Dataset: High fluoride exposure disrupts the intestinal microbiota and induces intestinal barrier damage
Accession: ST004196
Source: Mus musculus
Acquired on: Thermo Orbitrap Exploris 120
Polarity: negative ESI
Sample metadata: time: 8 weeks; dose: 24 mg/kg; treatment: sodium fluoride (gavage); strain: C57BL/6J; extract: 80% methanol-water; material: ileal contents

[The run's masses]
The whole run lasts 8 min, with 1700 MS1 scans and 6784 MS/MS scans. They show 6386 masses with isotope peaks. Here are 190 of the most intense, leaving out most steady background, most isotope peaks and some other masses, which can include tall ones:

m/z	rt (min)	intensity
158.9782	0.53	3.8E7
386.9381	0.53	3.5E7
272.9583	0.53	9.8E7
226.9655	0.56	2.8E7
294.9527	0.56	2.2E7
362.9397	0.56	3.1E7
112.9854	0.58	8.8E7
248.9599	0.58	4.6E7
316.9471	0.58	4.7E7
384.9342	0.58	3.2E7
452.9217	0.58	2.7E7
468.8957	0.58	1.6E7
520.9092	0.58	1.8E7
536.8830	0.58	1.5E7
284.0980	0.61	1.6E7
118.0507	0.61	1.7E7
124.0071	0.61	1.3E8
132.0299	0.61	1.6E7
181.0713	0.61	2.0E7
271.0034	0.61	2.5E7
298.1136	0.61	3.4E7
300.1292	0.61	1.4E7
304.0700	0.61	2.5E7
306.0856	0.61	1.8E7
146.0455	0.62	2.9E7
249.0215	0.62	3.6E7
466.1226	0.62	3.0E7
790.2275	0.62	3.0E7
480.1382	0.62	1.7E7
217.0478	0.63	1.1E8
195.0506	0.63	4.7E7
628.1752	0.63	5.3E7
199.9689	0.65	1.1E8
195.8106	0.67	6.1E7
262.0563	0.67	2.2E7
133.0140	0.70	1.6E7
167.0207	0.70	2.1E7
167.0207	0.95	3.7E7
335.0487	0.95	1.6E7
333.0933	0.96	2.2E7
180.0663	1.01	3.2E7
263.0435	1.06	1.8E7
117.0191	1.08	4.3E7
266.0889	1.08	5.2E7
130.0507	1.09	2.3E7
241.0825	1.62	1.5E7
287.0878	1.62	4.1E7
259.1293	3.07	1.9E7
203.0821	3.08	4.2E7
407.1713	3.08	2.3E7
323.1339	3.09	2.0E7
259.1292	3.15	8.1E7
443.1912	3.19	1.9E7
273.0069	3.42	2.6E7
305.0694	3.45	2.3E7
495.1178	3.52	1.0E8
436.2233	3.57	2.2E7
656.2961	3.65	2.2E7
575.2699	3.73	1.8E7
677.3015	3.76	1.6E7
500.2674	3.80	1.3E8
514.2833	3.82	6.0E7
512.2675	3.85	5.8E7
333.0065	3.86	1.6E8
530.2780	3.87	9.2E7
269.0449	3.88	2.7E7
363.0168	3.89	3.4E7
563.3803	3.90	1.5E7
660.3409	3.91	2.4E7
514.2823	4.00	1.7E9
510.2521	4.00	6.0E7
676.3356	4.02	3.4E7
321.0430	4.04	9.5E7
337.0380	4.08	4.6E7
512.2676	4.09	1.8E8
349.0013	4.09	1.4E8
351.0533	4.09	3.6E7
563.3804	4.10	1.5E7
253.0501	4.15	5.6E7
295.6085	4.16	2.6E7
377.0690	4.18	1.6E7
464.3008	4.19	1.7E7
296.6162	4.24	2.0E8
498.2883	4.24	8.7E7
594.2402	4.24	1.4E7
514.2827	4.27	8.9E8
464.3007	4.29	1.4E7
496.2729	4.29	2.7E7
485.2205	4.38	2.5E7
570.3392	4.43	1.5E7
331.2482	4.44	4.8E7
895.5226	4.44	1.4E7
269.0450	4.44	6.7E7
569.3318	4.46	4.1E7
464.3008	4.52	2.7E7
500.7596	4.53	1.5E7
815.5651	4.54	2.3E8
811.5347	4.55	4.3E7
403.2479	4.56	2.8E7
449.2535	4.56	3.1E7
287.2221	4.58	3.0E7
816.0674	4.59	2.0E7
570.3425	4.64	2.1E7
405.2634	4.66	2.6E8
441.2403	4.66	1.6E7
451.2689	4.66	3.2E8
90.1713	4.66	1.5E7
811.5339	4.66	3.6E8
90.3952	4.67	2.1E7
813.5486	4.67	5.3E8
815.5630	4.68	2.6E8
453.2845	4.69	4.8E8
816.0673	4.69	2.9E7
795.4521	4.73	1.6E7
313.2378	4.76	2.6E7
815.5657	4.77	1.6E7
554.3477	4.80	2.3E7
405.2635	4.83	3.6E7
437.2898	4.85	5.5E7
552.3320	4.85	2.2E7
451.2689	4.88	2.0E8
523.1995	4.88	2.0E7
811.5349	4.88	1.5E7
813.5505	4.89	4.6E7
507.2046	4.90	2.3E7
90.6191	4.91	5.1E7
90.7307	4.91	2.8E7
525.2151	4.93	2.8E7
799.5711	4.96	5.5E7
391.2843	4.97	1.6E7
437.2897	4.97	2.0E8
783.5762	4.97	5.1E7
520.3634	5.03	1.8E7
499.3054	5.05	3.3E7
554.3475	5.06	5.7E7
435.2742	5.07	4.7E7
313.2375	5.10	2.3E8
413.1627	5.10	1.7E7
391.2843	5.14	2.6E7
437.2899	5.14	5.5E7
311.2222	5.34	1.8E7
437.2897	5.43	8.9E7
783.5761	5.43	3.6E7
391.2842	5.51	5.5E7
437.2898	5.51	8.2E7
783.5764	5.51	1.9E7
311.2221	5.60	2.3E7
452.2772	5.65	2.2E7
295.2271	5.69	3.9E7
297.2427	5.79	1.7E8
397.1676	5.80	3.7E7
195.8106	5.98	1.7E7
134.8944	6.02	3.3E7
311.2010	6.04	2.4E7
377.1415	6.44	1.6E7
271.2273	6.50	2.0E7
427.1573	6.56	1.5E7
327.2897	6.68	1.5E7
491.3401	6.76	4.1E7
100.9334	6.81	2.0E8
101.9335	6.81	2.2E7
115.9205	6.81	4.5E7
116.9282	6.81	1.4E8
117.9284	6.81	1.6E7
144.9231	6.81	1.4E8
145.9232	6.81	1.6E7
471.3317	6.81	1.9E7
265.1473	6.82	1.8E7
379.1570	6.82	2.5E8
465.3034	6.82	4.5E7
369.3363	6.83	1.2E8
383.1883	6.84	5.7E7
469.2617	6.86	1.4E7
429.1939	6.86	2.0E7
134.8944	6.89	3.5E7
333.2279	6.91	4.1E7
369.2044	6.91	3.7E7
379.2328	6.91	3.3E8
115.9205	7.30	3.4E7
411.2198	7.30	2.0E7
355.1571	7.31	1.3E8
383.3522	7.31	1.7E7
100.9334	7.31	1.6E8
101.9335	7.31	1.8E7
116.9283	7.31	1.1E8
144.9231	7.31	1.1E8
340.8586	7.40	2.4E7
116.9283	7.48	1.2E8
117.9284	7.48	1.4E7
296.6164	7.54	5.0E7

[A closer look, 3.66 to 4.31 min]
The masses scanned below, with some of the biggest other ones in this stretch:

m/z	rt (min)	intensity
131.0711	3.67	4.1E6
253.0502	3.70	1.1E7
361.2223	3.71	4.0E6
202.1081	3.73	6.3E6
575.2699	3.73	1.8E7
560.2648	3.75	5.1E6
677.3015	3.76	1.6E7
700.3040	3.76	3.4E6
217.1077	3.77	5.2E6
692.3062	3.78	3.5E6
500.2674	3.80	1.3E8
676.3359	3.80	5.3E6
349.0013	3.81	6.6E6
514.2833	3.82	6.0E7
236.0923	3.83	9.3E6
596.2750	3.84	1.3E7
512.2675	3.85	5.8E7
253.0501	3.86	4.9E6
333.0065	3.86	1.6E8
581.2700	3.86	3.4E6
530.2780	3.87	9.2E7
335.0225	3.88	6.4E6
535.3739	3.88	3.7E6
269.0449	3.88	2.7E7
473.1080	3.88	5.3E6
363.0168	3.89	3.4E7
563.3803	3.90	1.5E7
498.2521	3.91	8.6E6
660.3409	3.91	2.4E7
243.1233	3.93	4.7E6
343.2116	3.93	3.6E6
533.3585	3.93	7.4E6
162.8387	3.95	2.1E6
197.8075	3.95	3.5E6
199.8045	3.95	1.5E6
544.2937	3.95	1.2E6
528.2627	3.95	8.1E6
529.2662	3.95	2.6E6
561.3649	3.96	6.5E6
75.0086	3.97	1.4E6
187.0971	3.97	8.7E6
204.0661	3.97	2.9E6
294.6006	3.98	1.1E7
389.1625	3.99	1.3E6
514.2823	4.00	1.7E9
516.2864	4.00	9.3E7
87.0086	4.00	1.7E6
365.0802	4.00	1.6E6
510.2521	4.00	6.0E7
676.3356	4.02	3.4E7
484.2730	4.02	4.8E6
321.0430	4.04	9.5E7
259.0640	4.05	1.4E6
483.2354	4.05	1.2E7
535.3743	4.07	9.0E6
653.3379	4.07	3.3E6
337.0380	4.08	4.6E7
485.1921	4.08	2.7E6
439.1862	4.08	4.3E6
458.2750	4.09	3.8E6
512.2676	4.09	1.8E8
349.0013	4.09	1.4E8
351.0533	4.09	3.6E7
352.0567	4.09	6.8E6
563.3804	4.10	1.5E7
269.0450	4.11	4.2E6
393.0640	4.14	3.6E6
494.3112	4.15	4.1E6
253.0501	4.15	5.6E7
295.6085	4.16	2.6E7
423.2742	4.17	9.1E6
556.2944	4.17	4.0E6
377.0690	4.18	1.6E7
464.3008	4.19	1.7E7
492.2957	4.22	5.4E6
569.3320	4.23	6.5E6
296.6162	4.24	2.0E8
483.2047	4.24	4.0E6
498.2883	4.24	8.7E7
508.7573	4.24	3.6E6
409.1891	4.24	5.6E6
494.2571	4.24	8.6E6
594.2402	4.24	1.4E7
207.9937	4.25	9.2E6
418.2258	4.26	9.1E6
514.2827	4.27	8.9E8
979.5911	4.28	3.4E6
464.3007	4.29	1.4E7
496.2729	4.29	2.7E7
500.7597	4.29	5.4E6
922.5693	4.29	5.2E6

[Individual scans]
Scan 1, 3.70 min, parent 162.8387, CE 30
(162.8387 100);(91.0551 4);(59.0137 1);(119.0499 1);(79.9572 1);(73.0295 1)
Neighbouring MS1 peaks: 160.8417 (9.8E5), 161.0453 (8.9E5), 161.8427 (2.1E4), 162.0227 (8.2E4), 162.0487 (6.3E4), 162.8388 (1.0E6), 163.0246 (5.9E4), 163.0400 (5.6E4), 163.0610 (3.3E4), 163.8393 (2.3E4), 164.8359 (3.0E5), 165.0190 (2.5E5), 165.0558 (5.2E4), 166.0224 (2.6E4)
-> Unknown.

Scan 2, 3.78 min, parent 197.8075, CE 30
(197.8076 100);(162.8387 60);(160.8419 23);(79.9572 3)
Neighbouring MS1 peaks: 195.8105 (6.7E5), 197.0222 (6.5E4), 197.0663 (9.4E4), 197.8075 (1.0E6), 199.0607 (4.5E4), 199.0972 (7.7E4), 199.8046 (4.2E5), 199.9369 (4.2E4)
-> Likely inorganic or metal-containing ion. A better scan would help confirm this. Estimated probability 0.78.

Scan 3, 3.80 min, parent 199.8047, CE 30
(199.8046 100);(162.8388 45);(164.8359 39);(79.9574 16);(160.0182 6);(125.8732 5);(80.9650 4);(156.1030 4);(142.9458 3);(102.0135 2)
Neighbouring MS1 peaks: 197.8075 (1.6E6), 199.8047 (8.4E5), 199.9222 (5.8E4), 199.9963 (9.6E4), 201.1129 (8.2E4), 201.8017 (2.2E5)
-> Likely inorganic or metal-containing ion. Estimated probability 0.80.

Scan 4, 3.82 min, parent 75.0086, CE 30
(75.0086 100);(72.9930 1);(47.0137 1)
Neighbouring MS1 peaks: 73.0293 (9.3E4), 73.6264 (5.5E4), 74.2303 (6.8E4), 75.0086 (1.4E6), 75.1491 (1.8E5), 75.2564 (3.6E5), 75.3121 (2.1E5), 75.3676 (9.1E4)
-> The ion is C2H3O3-. A better scan would help confirm this.

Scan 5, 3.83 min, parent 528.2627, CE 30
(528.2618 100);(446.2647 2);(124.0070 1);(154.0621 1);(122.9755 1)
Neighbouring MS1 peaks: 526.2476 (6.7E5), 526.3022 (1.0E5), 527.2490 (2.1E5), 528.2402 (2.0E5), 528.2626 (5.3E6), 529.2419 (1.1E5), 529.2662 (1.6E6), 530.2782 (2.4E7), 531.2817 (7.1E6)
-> Best ion formula, uncertain: C26H42NO8S-. A better scan would help confirm this.

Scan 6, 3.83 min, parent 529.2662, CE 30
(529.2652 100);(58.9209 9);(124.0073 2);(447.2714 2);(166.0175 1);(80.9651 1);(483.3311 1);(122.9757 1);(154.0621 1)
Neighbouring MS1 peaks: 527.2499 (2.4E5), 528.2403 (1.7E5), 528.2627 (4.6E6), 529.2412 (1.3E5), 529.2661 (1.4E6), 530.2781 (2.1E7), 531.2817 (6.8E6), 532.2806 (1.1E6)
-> Best ion formula, uncertain: C26H42NO8S-. What was isolated is the M+1 isotope of that ion.

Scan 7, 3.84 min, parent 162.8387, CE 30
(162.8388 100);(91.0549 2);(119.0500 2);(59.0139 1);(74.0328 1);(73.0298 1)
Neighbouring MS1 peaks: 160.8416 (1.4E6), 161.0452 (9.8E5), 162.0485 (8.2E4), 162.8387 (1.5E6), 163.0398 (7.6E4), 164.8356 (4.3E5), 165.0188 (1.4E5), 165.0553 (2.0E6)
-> Unassigned.

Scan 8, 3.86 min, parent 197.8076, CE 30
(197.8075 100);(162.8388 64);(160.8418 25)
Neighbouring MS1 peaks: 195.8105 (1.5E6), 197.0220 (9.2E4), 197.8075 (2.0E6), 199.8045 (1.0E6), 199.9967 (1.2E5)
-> Likely inorganic or metal-containing ion. A better scan would help confirm this. Estimated probability 0.78.

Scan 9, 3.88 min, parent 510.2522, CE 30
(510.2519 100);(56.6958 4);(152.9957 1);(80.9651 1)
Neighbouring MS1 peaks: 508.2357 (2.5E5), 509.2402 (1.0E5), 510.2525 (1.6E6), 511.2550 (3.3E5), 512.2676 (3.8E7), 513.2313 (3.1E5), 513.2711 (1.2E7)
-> Best ion formula, uncertain: C26H40NO7S-. This ion alone may not settle the call.

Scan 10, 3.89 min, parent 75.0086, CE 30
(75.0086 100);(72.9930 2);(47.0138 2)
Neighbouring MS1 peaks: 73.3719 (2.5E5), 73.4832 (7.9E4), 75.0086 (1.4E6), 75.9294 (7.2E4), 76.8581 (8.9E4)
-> The ion is C2H3O3-. A better scan would help confirm this.

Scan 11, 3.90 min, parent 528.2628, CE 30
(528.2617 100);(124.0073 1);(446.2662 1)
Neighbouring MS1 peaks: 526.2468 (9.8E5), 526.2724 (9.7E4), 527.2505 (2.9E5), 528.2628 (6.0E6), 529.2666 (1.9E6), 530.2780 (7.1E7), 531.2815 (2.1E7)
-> Best ion formula, uncertain: C26H42NO8S-. A better scan would help confirm this. Estimated probability 0.82.
Annotated peaks:
  124.0073 C2H6NO3S-
  446.2662 C26H38O6-•
  528.2617 precursor
Chance of each structure for C26H43NO8S [M-H]-:
  CC(C=CC(=O)NCCS(=O)(=O)O)C1CCC2C3C(O)C(O)C4CC(O)CCC4(C)C3CC(O)C12C, p=19%
  CC(CCC(=O)NCCS(=O)(=O)O)C1CCC2C3C(O)C(O)C4CC(=O)CCC4(C)C3CC(O)C12C, p=3%
  something else, p=78%

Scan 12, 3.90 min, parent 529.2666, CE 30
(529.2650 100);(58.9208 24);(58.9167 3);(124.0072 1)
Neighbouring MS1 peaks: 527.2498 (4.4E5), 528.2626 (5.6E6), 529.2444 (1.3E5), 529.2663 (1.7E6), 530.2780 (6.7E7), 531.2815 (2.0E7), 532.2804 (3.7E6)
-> Best ion formula, uncertain: C26H42NO8S-. What was isolated is the M+1 isotope of that ion.

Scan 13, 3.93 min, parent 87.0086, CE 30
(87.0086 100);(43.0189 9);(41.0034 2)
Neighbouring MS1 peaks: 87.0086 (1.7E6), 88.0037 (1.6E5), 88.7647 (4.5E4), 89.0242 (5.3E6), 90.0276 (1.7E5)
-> The ion is C3H3O3-. Estimated probability 1.00.
Annotated peaks:
  41.0034 C2HO- (loss of CH2O2)
  43.0189 C2H3O- (loss of CO2)
  87.0086 precursor

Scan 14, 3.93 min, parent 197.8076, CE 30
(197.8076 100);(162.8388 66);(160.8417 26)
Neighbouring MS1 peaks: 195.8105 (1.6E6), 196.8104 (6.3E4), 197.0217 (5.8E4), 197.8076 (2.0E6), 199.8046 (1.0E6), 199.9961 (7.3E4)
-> Likely inorganic or metal-containing ion. A better scan would help confirm this. Estimated probability 0.78.

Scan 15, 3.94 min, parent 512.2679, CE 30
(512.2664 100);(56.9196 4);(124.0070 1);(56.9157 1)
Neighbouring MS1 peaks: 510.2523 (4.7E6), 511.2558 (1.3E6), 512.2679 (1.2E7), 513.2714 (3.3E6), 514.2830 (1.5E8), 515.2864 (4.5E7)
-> Best ion formula, uncertain: C26H42NO7S-. This ion alone may not settle the call.

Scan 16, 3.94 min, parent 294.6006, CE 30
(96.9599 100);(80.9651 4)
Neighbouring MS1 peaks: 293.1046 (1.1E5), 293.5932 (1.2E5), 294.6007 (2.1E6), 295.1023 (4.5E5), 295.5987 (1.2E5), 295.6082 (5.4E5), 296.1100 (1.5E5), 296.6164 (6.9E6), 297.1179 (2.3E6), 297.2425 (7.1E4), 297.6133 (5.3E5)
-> Likely multiply charged ion. This ion alone may not settle the call. Estimated probability 0.90.

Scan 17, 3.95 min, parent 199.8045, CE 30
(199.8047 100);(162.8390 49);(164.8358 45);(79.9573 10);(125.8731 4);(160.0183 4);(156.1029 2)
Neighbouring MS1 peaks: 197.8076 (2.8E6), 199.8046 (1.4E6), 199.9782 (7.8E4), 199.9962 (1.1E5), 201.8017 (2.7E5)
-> Likely inorganic or metal-containing ion. Estimated probability 0.80.

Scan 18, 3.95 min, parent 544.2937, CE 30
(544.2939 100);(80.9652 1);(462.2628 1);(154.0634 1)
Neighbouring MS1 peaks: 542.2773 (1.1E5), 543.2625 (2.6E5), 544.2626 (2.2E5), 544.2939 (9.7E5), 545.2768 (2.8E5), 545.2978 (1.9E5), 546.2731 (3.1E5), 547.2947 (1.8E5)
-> Likely formula C26H45NO6S ([M+HCOO]-, ion C27H46NO8S-). This ion alone may not settle the call. Estimated probability 0.86.
Annotated peaks:
  80.9652 HO3S-
  154.0634 C8H10O3-•
  544.2939 precursor

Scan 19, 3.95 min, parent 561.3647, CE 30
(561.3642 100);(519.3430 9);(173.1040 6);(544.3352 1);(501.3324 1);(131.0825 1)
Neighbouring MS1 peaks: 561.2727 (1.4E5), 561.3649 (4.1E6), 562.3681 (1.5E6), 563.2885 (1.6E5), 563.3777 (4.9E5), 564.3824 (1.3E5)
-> Likely formula C30H50N4O6 ([M-H]-, ion C30H49N4O6-). Estimated probability 0.97.
Annotated peaks:
  131.0825 C5H11N2O2-
  173.1040 C6H13N4O2-
  501.3324 C29H45N2O5- (loss of CH4N2O)
  519.3430 C29H47N2O6- (loss of CH2N2)
  561.3642 precursor
Chance of each structure for C30H50N4O6 [M-H]-:
  CC(CCC(=O)NC(CCCNC(=N)N)C(=O)O)C1CCC2C3C(O)CC4CC(=O)CCC4(C)C3CC(O)C12C (in silico), p=10%
  CC(CCC(=O)NC(CCCNC(=N)N)C(=O)O)C1CCC2C3C(=O)C(O)C4CC(O)CCC4(C)C3CCC12C (in silico), p=4%
  something else, p=86%

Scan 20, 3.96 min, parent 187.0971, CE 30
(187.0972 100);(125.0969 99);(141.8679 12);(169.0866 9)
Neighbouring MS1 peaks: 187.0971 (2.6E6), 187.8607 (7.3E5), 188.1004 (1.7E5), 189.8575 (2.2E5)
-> Likely formula C9H16O4 ([M-H]-, ion C9H15O4-). Estimated probability 0.90.
Annotated peaks:
  125.0969 C8H13O- (loss of CH2O3)
  169.0866 C9H13O3- (loss of H2O)
  187.0972 precursor
Chance of each structure for C9H16O4 [M-H]-:
  Azelaic acid, O=C(O)CCCCCCCC(=O)O, p=30%
  something else, p=70%

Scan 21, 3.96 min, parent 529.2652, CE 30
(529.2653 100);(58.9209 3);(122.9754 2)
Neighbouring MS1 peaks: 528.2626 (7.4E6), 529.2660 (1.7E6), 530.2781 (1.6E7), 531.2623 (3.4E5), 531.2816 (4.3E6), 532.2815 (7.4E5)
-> Best ion formula, uncertain: C26H41O11-. This ion alone may not settle the call.

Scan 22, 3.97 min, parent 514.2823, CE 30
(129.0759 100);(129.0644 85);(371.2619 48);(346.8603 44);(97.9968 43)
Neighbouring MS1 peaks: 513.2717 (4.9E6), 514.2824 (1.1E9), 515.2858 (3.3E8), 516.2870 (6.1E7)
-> Best ion formula, uncertain: C26H44NO7S-. A better scan would help confirm this.

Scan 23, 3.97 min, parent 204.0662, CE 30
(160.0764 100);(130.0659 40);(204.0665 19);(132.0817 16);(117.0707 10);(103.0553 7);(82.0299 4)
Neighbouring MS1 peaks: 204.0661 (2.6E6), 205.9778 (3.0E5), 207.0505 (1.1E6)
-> Likely formula C11H11NO3 ([M-H]-, ion C11H10NO3-). Estimated probability 0.99.
Annotated peaks:
  82.0299 C4H4NO-
  103.0553 C8H7-
  117.0707 C9H9- (loss of C2HNO3)
  130.0659 C9H8N- (loss of C2H2O3)
  132.0817 C9H10N- (loss of C2O3)
  160.0764 C10H10NO- (loss of CO2)
  204.0665 precursor
Chance of each structure for C11H11NO3 [M-H]-:
  N-Cinnamoylglycine, O=C(O)CNC(=O)C=Cc1ccccc1, p=48%
  something else, p=52%

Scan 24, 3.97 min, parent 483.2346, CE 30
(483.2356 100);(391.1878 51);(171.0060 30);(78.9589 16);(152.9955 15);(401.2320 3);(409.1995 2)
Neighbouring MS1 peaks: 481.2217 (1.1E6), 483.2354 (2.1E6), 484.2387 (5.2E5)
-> Likely formula C21H41O10P ([M-H]-, ion C21H40O10P-). Estimated probability 0.80. Class: Glycerophospholipids.
Annotated peaks:
  78.9589 O3P-
  152.9955 C3H6O5P-
  171.0060 C3H8O6P-
  391.1878 C18H32O7P- (loss of C3H8O3)
  409.1995 C18H34O8P- (loss of C3H6O2)
  483.2356 precursor

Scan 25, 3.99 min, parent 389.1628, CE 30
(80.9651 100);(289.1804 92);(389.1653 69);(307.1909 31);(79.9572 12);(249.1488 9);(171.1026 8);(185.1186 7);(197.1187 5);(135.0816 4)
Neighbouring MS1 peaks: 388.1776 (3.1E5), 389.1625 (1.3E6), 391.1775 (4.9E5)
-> The ion is C18H29O7S-. Estimated probability 0.95.
Annotated peaks:
  80.9651 HO3S-
  135.0816 C9H11O-
  171.1026 C9H15O3-
  185.1186 C10H17O3-
  197.1187 C11H17O3-
  249.1488 C15H21O3-
  289.1804 C18H25O3-
  307.1909 C18H27O4- (loss of H2O3S)
  389.1653 precursor

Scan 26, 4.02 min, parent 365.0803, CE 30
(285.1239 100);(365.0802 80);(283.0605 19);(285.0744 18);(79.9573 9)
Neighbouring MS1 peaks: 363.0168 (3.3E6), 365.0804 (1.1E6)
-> Likely formula C16H18N2O6S ([M-H]-, ion C16H17N2O6S-). Estimated probability 0.93.
Annotated peaks:
  283.0605 C16H11O5-
  285.1239 C16H17N2O3- (loss of SO3)
  365.0802 precursor

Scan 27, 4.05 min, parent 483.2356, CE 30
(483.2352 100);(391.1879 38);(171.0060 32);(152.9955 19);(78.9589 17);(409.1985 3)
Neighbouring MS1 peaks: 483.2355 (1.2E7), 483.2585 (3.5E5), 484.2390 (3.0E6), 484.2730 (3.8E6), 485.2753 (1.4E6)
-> Likely formula C21H41O10P ([M-H]-, ion C21H40O10P-). Estimated probability 0.80.
Annotated peaks:
  78.9589 O3P-
  152.9955 C3H6O5P-
  171.0060 C3H8O6P-
  391.1879 C18H32O7P- (loss of C3H8O3)
  409.1985 C18H34O8P- (loss of C3H6O2)
  483.2352 precursor

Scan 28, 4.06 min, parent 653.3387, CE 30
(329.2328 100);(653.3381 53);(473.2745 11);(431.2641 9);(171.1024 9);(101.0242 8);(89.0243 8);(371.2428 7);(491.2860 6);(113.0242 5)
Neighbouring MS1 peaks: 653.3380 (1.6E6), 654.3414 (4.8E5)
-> Likely formula C30H54O15 ([M-H]-, ion C30H53O15-). Estimated probability 0.96.
Annotated peaks:
  89.0243 C3H5O3-
  101.0242 C4H5O3-
  113.0242 C5H5O3-
  171.1024 C9H15O3-
  329.2328 C18H33O5-
  371.2428 C20H35O6-
  431.2641 C22H39O8-
  473.2745 C24H41O9-
  491.2860 C24H43O10-
  653.3381 precursor

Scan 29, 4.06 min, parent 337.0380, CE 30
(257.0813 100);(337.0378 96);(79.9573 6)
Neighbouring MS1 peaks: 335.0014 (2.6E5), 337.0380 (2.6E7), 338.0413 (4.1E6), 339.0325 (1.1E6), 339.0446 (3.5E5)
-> The ion is C15H13O7S-. Estimated probability 0.98.
Annotated peaks:
  257.0813 C15H13O4- (loss of SO3)
  337.0378 precursor

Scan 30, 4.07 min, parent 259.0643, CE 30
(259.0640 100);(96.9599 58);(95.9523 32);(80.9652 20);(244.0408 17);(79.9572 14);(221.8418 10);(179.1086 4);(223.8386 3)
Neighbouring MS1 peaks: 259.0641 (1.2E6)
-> Likely formula C11H16O5S ([M-H]-, ion C11H15O5S-). Estimated probability 1.00.
Annotated peaks:
  80.9652 HO3S-
  96.9599 HO4S-
  244.0408 C10H12O5S-•
  259.0640 precursor

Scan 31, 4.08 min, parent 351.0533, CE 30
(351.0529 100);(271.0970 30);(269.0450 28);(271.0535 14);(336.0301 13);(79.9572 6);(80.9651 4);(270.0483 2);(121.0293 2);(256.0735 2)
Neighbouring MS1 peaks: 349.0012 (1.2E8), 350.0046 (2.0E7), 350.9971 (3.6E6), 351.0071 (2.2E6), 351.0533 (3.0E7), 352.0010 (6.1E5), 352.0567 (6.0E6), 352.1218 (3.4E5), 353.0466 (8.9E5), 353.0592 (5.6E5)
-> Likely formula C16H16O7S ([M-H]-, ion C16H15O7S-). Estimated probability 0.92.
Annotated peaks:
  80.9651 HO3S-
  121.0293 C7H5O2-
  269.0450 C15H9O5-
  271.0970 C16H15O4- (loss of SO3)
  336.0301 C15H12O7S-•
  351.0529 precursor

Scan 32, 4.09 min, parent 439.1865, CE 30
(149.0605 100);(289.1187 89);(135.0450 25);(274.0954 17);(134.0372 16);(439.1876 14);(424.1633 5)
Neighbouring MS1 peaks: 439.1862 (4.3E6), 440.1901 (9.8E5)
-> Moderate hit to Diferuloyl putrescine, O=C(C=Cc1ccc(O)c(OC)c1)NCCCCNC(=O)C=Cc1ccc(O)c(OC)c1; C24H28N2O6 as [M-H]-. The formula is firmer than the structure.
Annotated peaks:
  134.0372 C8H6O2-•
  135.0450 C8H7O2-
  149.0605 C9H9O2-
  274.0954 C14H14N2O4-•
  289.1187 C15H17N2O4-
  439.1876 precursor

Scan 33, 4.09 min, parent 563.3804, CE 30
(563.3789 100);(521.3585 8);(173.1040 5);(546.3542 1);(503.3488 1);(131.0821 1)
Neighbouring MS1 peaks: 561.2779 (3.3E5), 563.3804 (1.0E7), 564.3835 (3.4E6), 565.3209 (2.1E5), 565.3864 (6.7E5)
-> The ion is C30H51N4O6-. Estimated probability 1.00. Class: Steroids and steroid derivatives.
Annotated peaks:
  131.0821 C5H11N2O2-
  173.1040 C6H13N4O2-
  503.3488 C29H47N2O5- (loss of CH4N2O)
  521.3585 C29H49N2O6- (loss of CH2N2)
  546.3542 C30H48N3O6- (loss of NH3)
  563.3789 precursor

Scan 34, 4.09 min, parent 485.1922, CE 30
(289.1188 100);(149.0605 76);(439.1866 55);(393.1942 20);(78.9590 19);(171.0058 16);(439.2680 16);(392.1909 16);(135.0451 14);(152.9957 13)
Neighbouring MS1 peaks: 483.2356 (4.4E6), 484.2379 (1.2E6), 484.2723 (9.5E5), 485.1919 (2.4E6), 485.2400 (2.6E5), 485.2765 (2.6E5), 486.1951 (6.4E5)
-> Elutes with scan 32, and the two masses fit one molecule, C24H28N2O6, as [M-H]- there and [M+HCOO]- here. So this ion is probably C25H29N2O8-.
Annotated peaks:
  135.0451 C8H7O2-
  149.0605 C9H9O2-
  289.1188 C15H17N2O4-
  393.1942 C24H27NO4-•
  439.1866 C24H27N2O6- (loss of CH2O2)

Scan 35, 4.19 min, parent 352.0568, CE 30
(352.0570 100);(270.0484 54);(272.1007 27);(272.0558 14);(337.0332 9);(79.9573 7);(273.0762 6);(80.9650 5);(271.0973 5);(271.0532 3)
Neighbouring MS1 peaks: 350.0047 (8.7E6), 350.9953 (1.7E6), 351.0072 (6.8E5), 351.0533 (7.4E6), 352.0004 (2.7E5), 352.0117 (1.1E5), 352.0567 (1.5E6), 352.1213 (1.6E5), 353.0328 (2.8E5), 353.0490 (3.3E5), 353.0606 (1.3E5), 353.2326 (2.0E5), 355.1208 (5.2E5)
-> The ion is C16H15O7S-. What was isolated is the M+1 isotope of that ion.

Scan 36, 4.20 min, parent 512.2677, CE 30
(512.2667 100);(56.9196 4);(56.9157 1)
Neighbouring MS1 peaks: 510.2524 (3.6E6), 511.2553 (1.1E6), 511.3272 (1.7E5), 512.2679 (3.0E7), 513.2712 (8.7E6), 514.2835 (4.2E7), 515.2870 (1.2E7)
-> Best ion formula, uncertain: C26H42NO7S-. This ion alone may not settle the call.

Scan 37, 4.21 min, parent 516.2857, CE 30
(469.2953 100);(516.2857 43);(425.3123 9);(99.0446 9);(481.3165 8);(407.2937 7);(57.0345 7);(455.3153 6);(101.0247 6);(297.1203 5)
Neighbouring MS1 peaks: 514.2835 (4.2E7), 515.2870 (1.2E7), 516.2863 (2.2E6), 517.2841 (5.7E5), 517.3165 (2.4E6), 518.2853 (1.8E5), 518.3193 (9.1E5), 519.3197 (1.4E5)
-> No annotation.

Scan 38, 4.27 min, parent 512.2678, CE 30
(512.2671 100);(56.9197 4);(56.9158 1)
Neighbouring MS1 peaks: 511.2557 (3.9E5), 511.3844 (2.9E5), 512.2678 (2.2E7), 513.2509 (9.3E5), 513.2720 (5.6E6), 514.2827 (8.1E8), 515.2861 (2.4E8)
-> Best ion formula, uncertain: C26H42NO7S-. This ion alone may not settle the call.

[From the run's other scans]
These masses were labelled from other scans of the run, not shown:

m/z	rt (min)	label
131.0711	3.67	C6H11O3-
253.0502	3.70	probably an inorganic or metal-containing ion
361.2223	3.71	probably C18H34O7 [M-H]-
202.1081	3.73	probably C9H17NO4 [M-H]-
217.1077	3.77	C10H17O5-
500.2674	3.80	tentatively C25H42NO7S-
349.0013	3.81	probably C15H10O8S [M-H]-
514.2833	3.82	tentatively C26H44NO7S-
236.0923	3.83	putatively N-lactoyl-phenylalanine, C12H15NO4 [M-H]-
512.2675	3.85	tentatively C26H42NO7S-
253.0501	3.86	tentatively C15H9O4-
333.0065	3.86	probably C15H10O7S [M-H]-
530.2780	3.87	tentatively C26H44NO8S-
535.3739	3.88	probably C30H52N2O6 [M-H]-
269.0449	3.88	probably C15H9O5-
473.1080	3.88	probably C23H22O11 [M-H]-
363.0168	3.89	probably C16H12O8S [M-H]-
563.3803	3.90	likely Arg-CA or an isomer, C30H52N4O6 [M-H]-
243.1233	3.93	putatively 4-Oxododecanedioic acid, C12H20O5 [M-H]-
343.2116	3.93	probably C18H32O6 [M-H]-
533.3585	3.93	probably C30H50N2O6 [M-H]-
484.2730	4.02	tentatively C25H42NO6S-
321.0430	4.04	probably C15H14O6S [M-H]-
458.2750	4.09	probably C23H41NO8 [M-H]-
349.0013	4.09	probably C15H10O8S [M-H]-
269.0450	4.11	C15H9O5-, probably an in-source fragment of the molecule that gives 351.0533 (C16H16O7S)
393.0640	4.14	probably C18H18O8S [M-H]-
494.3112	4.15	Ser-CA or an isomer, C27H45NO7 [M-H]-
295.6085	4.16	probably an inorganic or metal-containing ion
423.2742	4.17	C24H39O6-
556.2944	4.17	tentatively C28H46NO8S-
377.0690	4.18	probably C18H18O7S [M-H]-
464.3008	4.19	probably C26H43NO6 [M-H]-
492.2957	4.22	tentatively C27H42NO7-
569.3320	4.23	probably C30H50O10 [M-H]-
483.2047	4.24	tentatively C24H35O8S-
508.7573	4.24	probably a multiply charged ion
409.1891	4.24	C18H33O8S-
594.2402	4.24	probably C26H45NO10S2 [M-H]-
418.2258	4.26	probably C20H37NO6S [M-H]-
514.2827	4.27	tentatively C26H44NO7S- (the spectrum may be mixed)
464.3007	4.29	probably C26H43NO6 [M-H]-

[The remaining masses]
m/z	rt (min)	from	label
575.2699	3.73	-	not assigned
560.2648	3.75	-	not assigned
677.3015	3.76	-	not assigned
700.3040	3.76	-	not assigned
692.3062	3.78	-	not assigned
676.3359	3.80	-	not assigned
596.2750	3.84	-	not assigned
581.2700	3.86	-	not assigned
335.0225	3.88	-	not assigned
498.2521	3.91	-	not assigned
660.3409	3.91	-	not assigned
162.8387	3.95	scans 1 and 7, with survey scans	probably an isotope peak of 160.8416
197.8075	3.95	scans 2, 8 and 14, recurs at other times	probably an inorganic or metal-containing ion (perhaps background, or a peak's tail)
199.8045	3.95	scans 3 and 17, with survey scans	probably an isotope peak of 197.8075
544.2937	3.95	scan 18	probably C26H45NO6S [M+HCOO]-
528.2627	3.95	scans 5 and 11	tentatively C26H42NO8S-
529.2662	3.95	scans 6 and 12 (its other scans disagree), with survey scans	probably an isotope peak of 528.2627
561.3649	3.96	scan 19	probably C30H50N4O6 [M-H]-
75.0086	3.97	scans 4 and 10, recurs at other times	probably C2H3O3- (perhaps background, or a peak's tail)
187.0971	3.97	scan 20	probably C9H16O4 [M-H]-
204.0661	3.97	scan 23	probably C11H11NO3 [M-H]-
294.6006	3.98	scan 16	probably a multiply charged ion
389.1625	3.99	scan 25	C18H29O7S-
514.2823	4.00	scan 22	tentatively C26H44NO7S-
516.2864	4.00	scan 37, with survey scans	probably an isotope peak of 514.2823
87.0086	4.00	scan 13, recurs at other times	C3H3O3- (perhaps background, or a peak's tail)
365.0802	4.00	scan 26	probably C16H18N2O6S [M-H]-
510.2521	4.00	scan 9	tentatively C26H40NO7S-
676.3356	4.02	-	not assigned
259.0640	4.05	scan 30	probably C11H16O5S [M-H]-
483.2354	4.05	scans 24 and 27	probably C21H41O10P [M-H]-
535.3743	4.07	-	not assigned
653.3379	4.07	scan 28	probably C30H54O15 [M-H]-
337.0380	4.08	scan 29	C15H13O7S-
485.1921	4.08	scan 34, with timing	probably [M+HCOO]- of the molecule that gives 439.1862 (tentatively Diferuloyl putrescine or an isomer)
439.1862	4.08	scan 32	tentatively Diferuloyl putrescine or an isomer, C24H28N2O6 [M-H]-
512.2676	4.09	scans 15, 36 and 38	tentatively C26H42NO7S-
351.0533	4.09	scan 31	probably C16H16O7S [M-H]-
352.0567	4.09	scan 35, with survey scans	probably an isotope peak of 351.0533
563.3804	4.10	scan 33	C30H51N4O6-
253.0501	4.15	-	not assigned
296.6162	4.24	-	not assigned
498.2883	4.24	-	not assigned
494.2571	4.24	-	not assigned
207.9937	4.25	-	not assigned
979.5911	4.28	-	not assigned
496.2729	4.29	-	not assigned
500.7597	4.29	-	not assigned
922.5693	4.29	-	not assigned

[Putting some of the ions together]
- At 4.08 min, 2 masses probably come from one molecule, tentatively Diferuloyl putrescine or an isomer (C24H28N2O6): 439.1862 [M-H]- and 485.1921 [M+HCOO]-.
- At 4.09 min, 2 masses probably come from one molecule, C16H16O7S: 351.0533 [M-H]- and 269.0450 fragment.